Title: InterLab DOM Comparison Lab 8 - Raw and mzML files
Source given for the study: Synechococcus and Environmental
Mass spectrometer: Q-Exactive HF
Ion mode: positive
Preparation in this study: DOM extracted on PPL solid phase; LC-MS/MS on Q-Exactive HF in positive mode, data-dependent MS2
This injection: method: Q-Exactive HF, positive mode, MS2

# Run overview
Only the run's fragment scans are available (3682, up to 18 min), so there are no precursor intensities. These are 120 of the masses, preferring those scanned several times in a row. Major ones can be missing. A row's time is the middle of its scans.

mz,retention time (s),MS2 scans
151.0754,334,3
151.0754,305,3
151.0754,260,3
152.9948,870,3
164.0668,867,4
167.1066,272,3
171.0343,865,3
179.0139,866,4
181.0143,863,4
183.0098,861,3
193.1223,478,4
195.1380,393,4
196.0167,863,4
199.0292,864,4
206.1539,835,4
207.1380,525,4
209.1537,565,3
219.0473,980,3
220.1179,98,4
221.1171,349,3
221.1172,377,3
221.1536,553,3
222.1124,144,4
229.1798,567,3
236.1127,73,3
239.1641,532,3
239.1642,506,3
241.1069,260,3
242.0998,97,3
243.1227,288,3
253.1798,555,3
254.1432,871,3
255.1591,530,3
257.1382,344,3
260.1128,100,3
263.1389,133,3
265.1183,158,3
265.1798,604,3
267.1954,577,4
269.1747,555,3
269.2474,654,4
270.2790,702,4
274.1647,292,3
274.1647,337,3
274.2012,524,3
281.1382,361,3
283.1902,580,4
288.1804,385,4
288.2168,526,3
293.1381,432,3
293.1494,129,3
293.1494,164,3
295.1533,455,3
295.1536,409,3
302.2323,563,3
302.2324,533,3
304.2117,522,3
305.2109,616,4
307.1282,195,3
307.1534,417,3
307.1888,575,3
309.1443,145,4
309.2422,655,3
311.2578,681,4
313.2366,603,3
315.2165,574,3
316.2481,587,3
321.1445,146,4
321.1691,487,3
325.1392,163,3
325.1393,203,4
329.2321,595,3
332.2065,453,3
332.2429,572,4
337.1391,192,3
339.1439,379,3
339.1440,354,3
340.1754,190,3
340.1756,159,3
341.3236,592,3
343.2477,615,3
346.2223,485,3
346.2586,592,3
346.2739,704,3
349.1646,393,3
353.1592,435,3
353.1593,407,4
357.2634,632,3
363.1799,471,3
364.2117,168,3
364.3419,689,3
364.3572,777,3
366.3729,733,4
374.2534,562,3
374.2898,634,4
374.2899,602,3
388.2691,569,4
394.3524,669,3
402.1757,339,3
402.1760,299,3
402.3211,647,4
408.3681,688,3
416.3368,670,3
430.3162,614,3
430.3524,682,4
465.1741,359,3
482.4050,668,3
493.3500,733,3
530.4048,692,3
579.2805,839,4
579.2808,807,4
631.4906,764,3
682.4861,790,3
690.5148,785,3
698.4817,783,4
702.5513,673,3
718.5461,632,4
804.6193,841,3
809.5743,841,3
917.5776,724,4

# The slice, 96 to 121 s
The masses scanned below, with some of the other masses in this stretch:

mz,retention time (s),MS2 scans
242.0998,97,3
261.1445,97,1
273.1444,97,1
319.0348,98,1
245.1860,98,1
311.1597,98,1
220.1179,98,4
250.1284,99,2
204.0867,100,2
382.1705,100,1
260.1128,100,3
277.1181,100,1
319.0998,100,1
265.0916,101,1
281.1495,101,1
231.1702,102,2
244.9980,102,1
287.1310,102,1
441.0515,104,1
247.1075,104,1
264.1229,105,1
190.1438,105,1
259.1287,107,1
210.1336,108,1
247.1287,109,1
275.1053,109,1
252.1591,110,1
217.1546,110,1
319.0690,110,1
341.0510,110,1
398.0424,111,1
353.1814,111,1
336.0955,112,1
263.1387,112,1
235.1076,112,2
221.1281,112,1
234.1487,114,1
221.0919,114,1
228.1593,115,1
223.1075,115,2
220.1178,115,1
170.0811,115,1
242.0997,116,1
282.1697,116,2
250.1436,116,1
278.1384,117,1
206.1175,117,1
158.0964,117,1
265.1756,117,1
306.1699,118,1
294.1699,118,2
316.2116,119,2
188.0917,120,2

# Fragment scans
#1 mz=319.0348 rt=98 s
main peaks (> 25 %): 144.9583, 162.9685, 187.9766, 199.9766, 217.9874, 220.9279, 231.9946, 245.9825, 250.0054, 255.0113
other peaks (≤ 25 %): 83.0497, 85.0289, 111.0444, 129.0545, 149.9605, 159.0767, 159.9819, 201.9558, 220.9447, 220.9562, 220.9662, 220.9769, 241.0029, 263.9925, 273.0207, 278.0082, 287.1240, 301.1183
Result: Small ions: 159.0767 C6H11N2O3+, 129.0545 C6H9O3+, 111.0444 C6H7O2+, 85.0289 C4H5O2+, 83.0497 C5H7O+. Formula: undetermined. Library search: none.

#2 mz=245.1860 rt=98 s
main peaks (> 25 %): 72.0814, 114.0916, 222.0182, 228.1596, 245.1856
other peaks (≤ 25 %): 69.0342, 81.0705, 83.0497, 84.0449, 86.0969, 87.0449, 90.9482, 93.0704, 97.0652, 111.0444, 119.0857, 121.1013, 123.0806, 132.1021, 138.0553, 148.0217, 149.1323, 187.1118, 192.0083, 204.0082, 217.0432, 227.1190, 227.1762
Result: C12H25N2O3+; most likely C12H24N2O3 as [M+H]+. No structure assigned.
Peaks: 69.0342: C4H5O+; 72.0814: C4H10N+; 81.0705: C6H9+; 83.0497: C5H7O+; 84.0449: C4H6NO+; 86.0969: C5H12N+; 87.0449: C4H7O2+; 93.0704: C7H9+; 97.0652: C6H9O+; 111.0444: C6H7O2+; 114.0916: C6H12NO+; 119.0857: C9H11+; 121.1013: C9H13+; 123.0806: C8H11O+; 132.1021: C6H14NO2+; 149.1323: C11H17+; 227.1762: C12H23N2O2+ loss of H2O; 228.1596: C12H22NO3+ loss of NH3; 245.1856: precursor

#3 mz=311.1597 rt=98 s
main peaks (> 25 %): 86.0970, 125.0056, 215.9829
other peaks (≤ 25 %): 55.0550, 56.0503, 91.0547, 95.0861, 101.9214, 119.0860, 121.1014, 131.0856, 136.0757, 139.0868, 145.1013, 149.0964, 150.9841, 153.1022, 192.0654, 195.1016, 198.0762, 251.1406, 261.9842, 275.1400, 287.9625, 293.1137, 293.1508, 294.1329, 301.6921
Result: Losses from the precursor: NH3 to 294.1329, H2O to 293.1508. Small ions: 153.1022 C8H13N2O+, 149.0964 C10H13O+, 136.0757 C8H10NO+, 131.0856 C10H11+, 121.1014 C9H13+, 119.0860 C9H11+, 95.0861 C7H11+, 86.0970 C5H12N+. Often a marker: 86.0970 (leucine or isoleucine immonium); isomers are possible. Formula: undetermined. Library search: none.

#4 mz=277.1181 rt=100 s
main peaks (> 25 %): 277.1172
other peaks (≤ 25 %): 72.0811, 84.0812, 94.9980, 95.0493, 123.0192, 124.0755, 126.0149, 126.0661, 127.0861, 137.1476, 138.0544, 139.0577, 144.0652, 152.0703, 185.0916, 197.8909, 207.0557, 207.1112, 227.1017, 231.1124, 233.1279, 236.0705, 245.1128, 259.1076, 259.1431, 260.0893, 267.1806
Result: C14H17N2O4+; most likely C14H16N2O4 as [M+H]+. No structure assigned.
Candidates for C14H16N2O4 [M+H]+, with the chance of each: O=C(O)CCC1NC(=O)N(CCc2ccccc2)C1=O (0.15); other (0.85)
Peaks: 72.0811: C4H10N+; 84.0812: C5H10N+; 95.0493: C6H7O+; 123.0192: C5H3N2O2+; 124.0755: C7H10NO+; 127.0861: C6H11N2O+; 138.0544: C7H8NO2+; 144.0652: C6H10NO3+; 152.0703: C8H10NO2+; 185.0916: C8H13N2O3+ loss of C6H4O; 207.0557: C13H7N2O+; 231.1124: C13H15N2O2+ loss of CH2O2; 259.1076: C14H15N2O3+ loss of H2O; 277.1172: precursor

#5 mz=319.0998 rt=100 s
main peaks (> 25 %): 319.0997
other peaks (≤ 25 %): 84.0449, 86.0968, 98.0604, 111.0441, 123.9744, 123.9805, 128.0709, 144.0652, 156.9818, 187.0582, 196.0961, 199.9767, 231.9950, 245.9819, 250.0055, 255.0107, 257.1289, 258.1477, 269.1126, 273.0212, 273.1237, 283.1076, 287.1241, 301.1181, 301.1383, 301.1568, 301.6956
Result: Reads as metal adduct ion.

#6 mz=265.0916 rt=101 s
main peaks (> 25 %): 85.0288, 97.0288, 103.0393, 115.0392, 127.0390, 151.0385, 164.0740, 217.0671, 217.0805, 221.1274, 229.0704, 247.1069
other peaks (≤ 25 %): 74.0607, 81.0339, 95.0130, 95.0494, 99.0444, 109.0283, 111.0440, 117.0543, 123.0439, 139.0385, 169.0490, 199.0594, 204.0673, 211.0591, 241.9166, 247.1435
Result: Losses from the precursor: 2 H2O to 229.0704, C6H10O5 to 103.0393, C6H12O6 to 85.0288. Small ions: 127.0390 C6H7O3+, 115.0392 C5H7O3+, 111.0440 C6H7O2+, 103.0393 C4H7O3+, 99.0444 C5H7O2+, 97.0288 C5H5O2+, 95.0494 C6H7O+, 85.0288 C4H5O2+, 81.0339 C5H5O+, 74.0607 C3H8NO+. Formula: undetermined. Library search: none.

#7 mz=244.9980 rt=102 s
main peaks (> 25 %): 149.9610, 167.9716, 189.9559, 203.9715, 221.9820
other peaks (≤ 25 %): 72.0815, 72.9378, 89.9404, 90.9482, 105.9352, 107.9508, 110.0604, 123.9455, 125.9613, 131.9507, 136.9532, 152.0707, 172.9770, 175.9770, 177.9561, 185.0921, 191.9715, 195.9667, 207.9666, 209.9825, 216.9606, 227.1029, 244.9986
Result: Reads as inorganic or metal-containing ion.

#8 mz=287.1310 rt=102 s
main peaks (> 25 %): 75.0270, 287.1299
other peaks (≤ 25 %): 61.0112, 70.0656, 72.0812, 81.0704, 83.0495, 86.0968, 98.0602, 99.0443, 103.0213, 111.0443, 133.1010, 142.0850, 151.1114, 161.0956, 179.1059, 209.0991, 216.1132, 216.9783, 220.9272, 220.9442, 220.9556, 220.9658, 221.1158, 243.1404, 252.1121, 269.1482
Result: Small ions: 133.1010 C10H13+, 111.0443 C6H7O2+, 99.0443 C5H7O2+, 98.0602 C5H8NO+, 86.0968 C5H12N+, 83.0495 C5H7O+, 81.0704 C6H9+, 72.0812 C4H10N+, 70.0656 C4H8N+. Formula: undetermined. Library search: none.

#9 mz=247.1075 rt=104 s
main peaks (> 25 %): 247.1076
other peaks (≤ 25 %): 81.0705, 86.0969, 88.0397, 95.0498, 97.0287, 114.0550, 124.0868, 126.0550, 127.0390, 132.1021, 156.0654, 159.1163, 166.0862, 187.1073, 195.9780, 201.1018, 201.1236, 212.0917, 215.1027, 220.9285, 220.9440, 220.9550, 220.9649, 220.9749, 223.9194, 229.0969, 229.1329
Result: C13H15N2O3+; most likely C13H14N2O3 as [M+H]+. No structure assigned.
Peaks: 81.0705: C6H9+; 88.0397: C3H6NO2+; 95.0498: C6H7O+; 97.0287: C5H5O2+; 114.0550: C5H8NO2+; 126.0550: C6H8NO2+; 127.0390: C6H7O3+; 156.0654: C7H10NO3+ loss of C6H5N; 159.1163: C12H15+ loss of CN2O3; 166.0862: C9H12NO2+ loss of C4H3NO; 201.1018: C12H13N2O+ loss of CH2O2; 229.0969: C13H13N2O2+ loss of H2O; 247.1076: precursor

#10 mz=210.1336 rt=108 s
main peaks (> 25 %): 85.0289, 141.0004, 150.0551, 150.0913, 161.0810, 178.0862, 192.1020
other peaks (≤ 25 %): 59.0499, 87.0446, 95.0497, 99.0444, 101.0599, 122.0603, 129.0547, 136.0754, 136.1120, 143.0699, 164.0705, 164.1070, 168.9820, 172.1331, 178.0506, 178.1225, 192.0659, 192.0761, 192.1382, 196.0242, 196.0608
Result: Ion formula probably C8H20NO5+. The call may need more than this one scan.

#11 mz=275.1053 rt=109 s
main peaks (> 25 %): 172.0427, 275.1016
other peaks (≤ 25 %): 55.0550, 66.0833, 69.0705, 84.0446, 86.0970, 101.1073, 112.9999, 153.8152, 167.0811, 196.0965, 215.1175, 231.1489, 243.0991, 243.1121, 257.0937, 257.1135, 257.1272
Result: Small ions: 101.1073 C5H13N2+, 86.0970 C5H12N+, 84.0446 C4H6NO+, 69.0705 C5H9+. Often a marker: 86.0970 (leucine or isoleucine immonium), 84.0446 (glutamate or glutamine fragment); isomers are possible. Formula: undetermined. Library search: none.

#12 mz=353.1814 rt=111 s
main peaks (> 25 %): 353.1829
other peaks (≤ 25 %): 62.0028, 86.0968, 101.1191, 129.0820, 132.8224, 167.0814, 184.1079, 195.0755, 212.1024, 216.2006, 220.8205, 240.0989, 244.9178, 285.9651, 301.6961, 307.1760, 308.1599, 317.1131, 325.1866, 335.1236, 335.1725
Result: Ion formula C16H25N4O5+; adduct and structure open. This scan alone may not settle the call.

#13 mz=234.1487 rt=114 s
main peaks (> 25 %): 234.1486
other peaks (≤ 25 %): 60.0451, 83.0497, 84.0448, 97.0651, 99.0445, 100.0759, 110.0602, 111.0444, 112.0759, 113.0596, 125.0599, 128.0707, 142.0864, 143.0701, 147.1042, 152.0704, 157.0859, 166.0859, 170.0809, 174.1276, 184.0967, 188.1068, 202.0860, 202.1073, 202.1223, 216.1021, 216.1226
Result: Ion formula C14H20NO2+; adduct and structure open.
Peaks: 60.0451: C2H6NO+; 83.0497: C5H7O+; 84.0448: C4H6NO+; 97.0651: C6H9O+; 99.0445: C5H7O2+; 100.0759: C5H10NO+; 110.0602: C6H8NO+; 111.0444: C6H7O2+; 112.0759: C6H10NO+; 113.0596: C6H9O2+; 125.0599: C7H9O2+; 128.0707: C6H10NO2+; 142.0864: C7H12NO2+ loss of C7H8; 152.0704: C8H10NO2+ loss of C6H10; 166.0859: C9H12NO2+ loss of C5H8; 174.1276: C12H16N+ loss of C2H4O2; 188.1068: C12H14NO+ loss of C2H6O; 202.1223: C13H16NO+ loss of CH4O; 234.1486: precursor

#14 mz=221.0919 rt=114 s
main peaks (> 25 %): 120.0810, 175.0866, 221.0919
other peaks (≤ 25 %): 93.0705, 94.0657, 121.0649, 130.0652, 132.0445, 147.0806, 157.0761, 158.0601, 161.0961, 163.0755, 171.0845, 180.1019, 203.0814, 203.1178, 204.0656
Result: C11H13N2O3+; most likely C11H12N2O3 as [M+H]+. No structure assigned.
Candidates for C11H12N2O3 [M+H]+, with the chance of each: Oxindolylalanine, NC(CC1C(=O)Nc2ccccc21)C(=O)O (0.42); 5-hydroxy-l-tryptophan, NC(Cc1c[nH]c2ccc(O)cc12)C(=O)O (0.21); other (0.37)
Peaks: 120.0810: C8H10N+; 130.0652: C9H8N+ loss of C2H5NO3; 157.0761: C10H9N2+ loss of CH2O2 + H2O; 158.0601: C10H8NO+ loss of CH5NO2; 175.0866: C10H11N2O+ loss of CH2O2; 204.0656: C11H10NO3+ loss of NH3; 221.0919: precursor

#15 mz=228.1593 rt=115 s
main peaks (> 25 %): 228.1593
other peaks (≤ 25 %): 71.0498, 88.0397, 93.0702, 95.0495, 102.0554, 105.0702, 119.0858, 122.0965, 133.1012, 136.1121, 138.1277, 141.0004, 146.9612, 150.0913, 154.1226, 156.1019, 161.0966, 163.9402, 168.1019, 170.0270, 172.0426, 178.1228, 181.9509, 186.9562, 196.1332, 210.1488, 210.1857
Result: C12H22NO3+; most likely C12H21NO3 as [M+H]+. No structure assigned.
Peaks: 71.0498: C4H7O+; 88.0397: C3H6NO2+; 93.0702: C7H9+; 95.0495: C6H7O+; 102.0554: C4H8NO2+; 105.0702: C8H9+; 119.0858: C9H11+; 122.0965: C8H12N+; 133.1012: C10H13+; 136.1121: C9H14N+ loss of C3H8O3; 138.1277: C9H16N+ loss of C3H6O3; 150.0913: C9H12NO+; 154.1226: C9H16NO+ loss of C3H6O2; 156.1019: C8H14NO2+ loss of C4H8O; 161.0966: C11H13O+; 168.1019: C9H14NO2+ loss of C3H8O; 178.1228: C11H16NO+; 196.1332: C11H18NO2+ loss of CH4O; 210.1488: C12H20NO2+ loss of H2O; 228.1593: precursor

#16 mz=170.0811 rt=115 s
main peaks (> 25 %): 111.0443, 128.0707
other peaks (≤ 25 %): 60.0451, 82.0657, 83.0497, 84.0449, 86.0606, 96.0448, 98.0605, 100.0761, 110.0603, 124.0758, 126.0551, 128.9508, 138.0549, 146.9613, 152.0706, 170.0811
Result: Level 3: related to the [M+H]+ ion of 2-Acetamidophenol, CC(=O)Nc1ccccc1O, with +H2O (+18.0106 Da). Ion formula C8H12NO3+. Suggests water added: a hydrated form, or a less dehydrated ion of the same compound. Treat the relationship as a lead only.
Peaks: 82.0657: C5H8N+ loss of C3H4O3; 83.0497: C5H7O+ loss of C3H5NO2; 98.0605: C5H8NO+ loss of C3H4O2; 100.0761: C5H10NO+ loss of C3H2O2; 110.0603: C6H8NO+ loss of C2H4O2; 111.0443: C6H7O2+ loss of C2H5NO; 128.0707: C6H10NO2+ loss of C2H2O; 152.0706: C8H10NO2+ loss of H2O; 170.0811: precursor

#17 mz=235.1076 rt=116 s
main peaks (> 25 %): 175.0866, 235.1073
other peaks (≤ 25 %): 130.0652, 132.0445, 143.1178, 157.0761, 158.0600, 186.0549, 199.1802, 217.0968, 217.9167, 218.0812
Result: C12H15N2O3+; most likely C12H14N2O3 as [M+H]+. No structure assigned.
Candidates for C12H14N2O3 [M+H]+, with the chance of each: COC(=O)C(N)CC1C(=O)Nc2ccccc21 (in silico) (0.15); COC(=O)CC1c2ccccc2NC(=O)C1N (0.05); COC(=O)C1CC2c3ccccc3NOC2N1 (0.05); COC(=O)C1CC2(O)c3ccccc3NC2N1 (0.05); other (0.70)
Peaks: 130.0652: C9H8N+; 132.0445: C8H6NO+; 157.0761: C10H9N2+ loss of C2H6O3; 158.0600: C10H8NO+ loss of C2H7NO2; 175.0866: C10H11N2O+ loss of C2H4O2; 217.0968: C12H13N2O2+ loss of H2O; 218.0812: C12H12NO3+ loss of NH3; 235.1073: precursor

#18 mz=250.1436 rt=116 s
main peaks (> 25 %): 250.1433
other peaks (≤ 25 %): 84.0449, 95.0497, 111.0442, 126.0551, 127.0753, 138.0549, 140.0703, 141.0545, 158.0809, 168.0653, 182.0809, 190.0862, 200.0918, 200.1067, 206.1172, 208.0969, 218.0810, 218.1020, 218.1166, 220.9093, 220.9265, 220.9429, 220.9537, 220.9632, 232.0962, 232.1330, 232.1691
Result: Ion formula C14H20NO3+; adduct and structure open.
Peaks: 84.0449: C4H6NO+; 95.0497: C6H7O+; 111.0442: C6H7O2+; 126.0551: C6H8NO2+; 127.0753: C7H11O2+; 138.0549: C7H8NO2+; 140.0703: C7H10NO2+; 141.0545: C7H9O3+; 158.0809: C7H12NO3+ loss of C7H8; 168.0653: C8H10NO3+ loss of C6H10; 182.0809: C9H12NO3+ loss of C5H8; 190.0862: C11H12NO2+ loss of C3H8O; 200.1067: C13H14NO+; 206.1172: C12H16NO2+ loss of C2H4O; 208.0969: C11H14NO3+ loss of C3H6; 232.1330: C14H18NO2+ loss of H2O; 250.1433: precursor

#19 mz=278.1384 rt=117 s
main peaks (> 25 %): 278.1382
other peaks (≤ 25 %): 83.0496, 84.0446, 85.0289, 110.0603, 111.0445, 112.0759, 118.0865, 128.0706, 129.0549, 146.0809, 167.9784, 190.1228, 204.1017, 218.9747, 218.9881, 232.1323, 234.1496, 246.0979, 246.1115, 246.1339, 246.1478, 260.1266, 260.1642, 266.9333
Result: Ion formula probably C15H20NO4+.
Peaks: 83.0496: C5H7O+; 84.0446: C4H6NO+; 85.0289: C4H5O2+; 110.0603: C6H8NO+; 111.0445: C6H7O2+; 112.0759: C6H10NO+; 118.0865: C5H12NO2+; 128.0706: C6H10NO2+; 129.0549: C6H9O3+; 146.0809: C6H12NO3+; 190.1228: C12H16NO+ loss of C3H4O3; 204.1017: C12H14NO2+ loss of C3H6O2; 234.1496: C14H20NO2+ loss of CO2; 278.1382: precursor

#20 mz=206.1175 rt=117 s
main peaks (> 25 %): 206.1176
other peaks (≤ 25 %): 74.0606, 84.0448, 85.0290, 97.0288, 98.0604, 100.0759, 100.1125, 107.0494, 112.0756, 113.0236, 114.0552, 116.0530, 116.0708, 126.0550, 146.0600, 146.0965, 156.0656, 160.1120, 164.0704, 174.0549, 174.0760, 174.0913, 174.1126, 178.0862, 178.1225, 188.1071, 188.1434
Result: Ion formula C12H16NO2+; adduct and structure open.
Peaks: 74.0606: C3H8NO+; 84.0448: C4H6NO+; 85.0290: C4H5O2+; 97.0288: C5H5O2+; 98.0604: C5H8NO+; 100.0759: C5H10NO+; 107.0494: C7H7O+ loss of C5H9NO; 114.0552: C5H8NO2+ loss of C7H8; 116.0708: C5H10NO2+ loss of C7H6; 126.0550: C6H8NO2+ loss of C6H8; 146.0600: C9H8NO+ loss of C3H8O; 146.0965: C10H12N+ loss of C2H4O2; 160.1120: C11H14N+ loss of CH2O2; 164.0704: C9H10NO2+ loss of C3H6; 174.0913: C11H12NO+ loss of CH4O; 188.1071: C12H14NO+ loss of H2O; 206.1176: precursor

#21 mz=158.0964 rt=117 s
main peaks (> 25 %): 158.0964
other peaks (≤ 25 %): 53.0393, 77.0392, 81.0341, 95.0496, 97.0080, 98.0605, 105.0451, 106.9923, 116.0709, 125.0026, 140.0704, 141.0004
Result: Small ions: 77.0392 C6H5+. Formula: undetermined. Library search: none.

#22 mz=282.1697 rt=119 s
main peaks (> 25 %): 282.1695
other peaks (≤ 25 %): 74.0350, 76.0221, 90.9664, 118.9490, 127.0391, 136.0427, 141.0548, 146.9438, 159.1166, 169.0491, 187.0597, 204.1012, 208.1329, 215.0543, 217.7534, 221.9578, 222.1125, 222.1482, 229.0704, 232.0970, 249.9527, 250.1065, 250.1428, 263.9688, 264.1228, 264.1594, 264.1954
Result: Ion formula C15H24NO4+; adduct and structure open. This scan alone may not settle the call.

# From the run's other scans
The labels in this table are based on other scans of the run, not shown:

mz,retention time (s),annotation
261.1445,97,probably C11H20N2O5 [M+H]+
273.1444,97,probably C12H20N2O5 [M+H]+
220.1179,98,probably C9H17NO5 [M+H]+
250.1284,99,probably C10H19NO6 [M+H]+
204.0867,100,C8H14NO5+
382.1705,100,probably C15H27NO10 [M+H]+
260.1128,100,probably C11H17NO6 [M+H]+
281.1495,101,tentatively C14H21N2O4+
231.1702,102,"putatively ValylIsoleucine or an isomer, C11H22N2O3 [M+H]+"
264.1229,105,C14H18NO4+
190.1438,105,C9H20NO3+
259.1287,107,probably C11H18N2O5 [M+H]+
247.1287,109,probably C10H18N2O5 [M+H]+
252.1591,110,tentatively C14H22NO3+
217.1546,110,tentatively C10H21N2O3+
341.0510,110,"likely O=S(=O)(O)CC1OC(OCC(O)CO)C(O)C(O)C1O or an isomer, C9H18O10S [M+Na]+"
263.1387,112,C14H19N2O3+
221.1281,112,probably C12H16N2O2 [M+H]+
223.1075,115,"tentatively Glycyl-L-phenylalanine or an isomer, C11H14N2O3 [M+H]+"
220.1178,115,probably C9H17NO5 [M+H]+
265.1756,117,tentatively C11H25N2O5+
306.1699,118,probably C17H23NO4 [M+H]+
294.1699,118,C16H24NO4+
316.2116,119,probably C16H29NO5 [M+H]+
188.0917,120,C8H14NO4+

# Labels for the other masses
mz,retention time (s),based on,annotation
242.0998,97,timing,probably [M+Na]+ of the molecule that gives 220.1179 (C9H17NO5)
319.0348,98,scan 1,unknown
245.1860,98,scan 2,probably C12H24N2O3 [M+H]+
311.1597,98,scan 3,unknown
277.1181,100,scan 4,probably C14H16N2O4 [M+H]+
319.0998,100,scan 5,probably a metal adduct ion
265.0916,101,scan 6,unknown
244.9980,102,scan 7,probably an inorganic or metal-containing ion
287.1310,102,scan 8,unknown
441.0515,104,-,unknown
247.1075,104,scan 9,probably C13H14N2O3 [M+H]+
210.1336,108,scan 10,tentatively C8H20NO5+
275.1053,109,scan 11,unknown
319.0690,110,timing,probably [M+H]+ of the molecule that gives 341.0510 (likely O=S(=O)(O)CC1OC(OCC(O)CO)C(O)C(O)C1O or an isomer)
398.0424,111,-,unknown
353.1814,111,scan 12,probably C16H25N4O5+
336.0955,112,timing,probably [M+NH4]+ of the molecule that gives 341.0510 (likely O=S(=O)(O)CC1OC(OCC(O)CO)C(O)C(O)C1O or an isomer)
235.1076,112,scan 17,probably C12H14N2O3 [M+H]+
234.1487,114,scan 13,C14H20NO2+
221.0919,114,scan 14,probably C11H12N2O3 [M+H]+
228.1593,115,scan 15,probably C12H21NO3 [M+H]+
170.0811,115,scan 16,C8H12NO3+
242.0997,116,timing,probably [M+Na]+ of the molecule that gives 220.1178 (C9H17NO5)
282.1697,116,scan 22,probably C15H24NO4+
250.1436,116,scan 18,C14H20NO3+
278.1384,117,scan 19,tentatively C15H20NO4+
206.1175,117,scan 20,C12H16NO2+
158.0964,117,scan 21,unknown

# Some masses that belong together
- At 98 s, 2 masses probably come from one molecule, C9H17NO5: 220.1179 [M+H]+ and 242.0998 [M+Na]+.
- At 110 s, 3 masses probably come from one molecule, likely O=S(=O)(O)CC1OC(OCC(O)CO)C(O)C(O)C1O or an isomer (C9H18O10S): 341.0510 [M+Na]+, 319.0690 [M+H]+ and 336.0955 [M+NH4]+.
- At 115 s, 2 masses probably come from one molecule, C9H17NO5: 220.1178 [M+H]+ and 242.0997 [M+Na]+.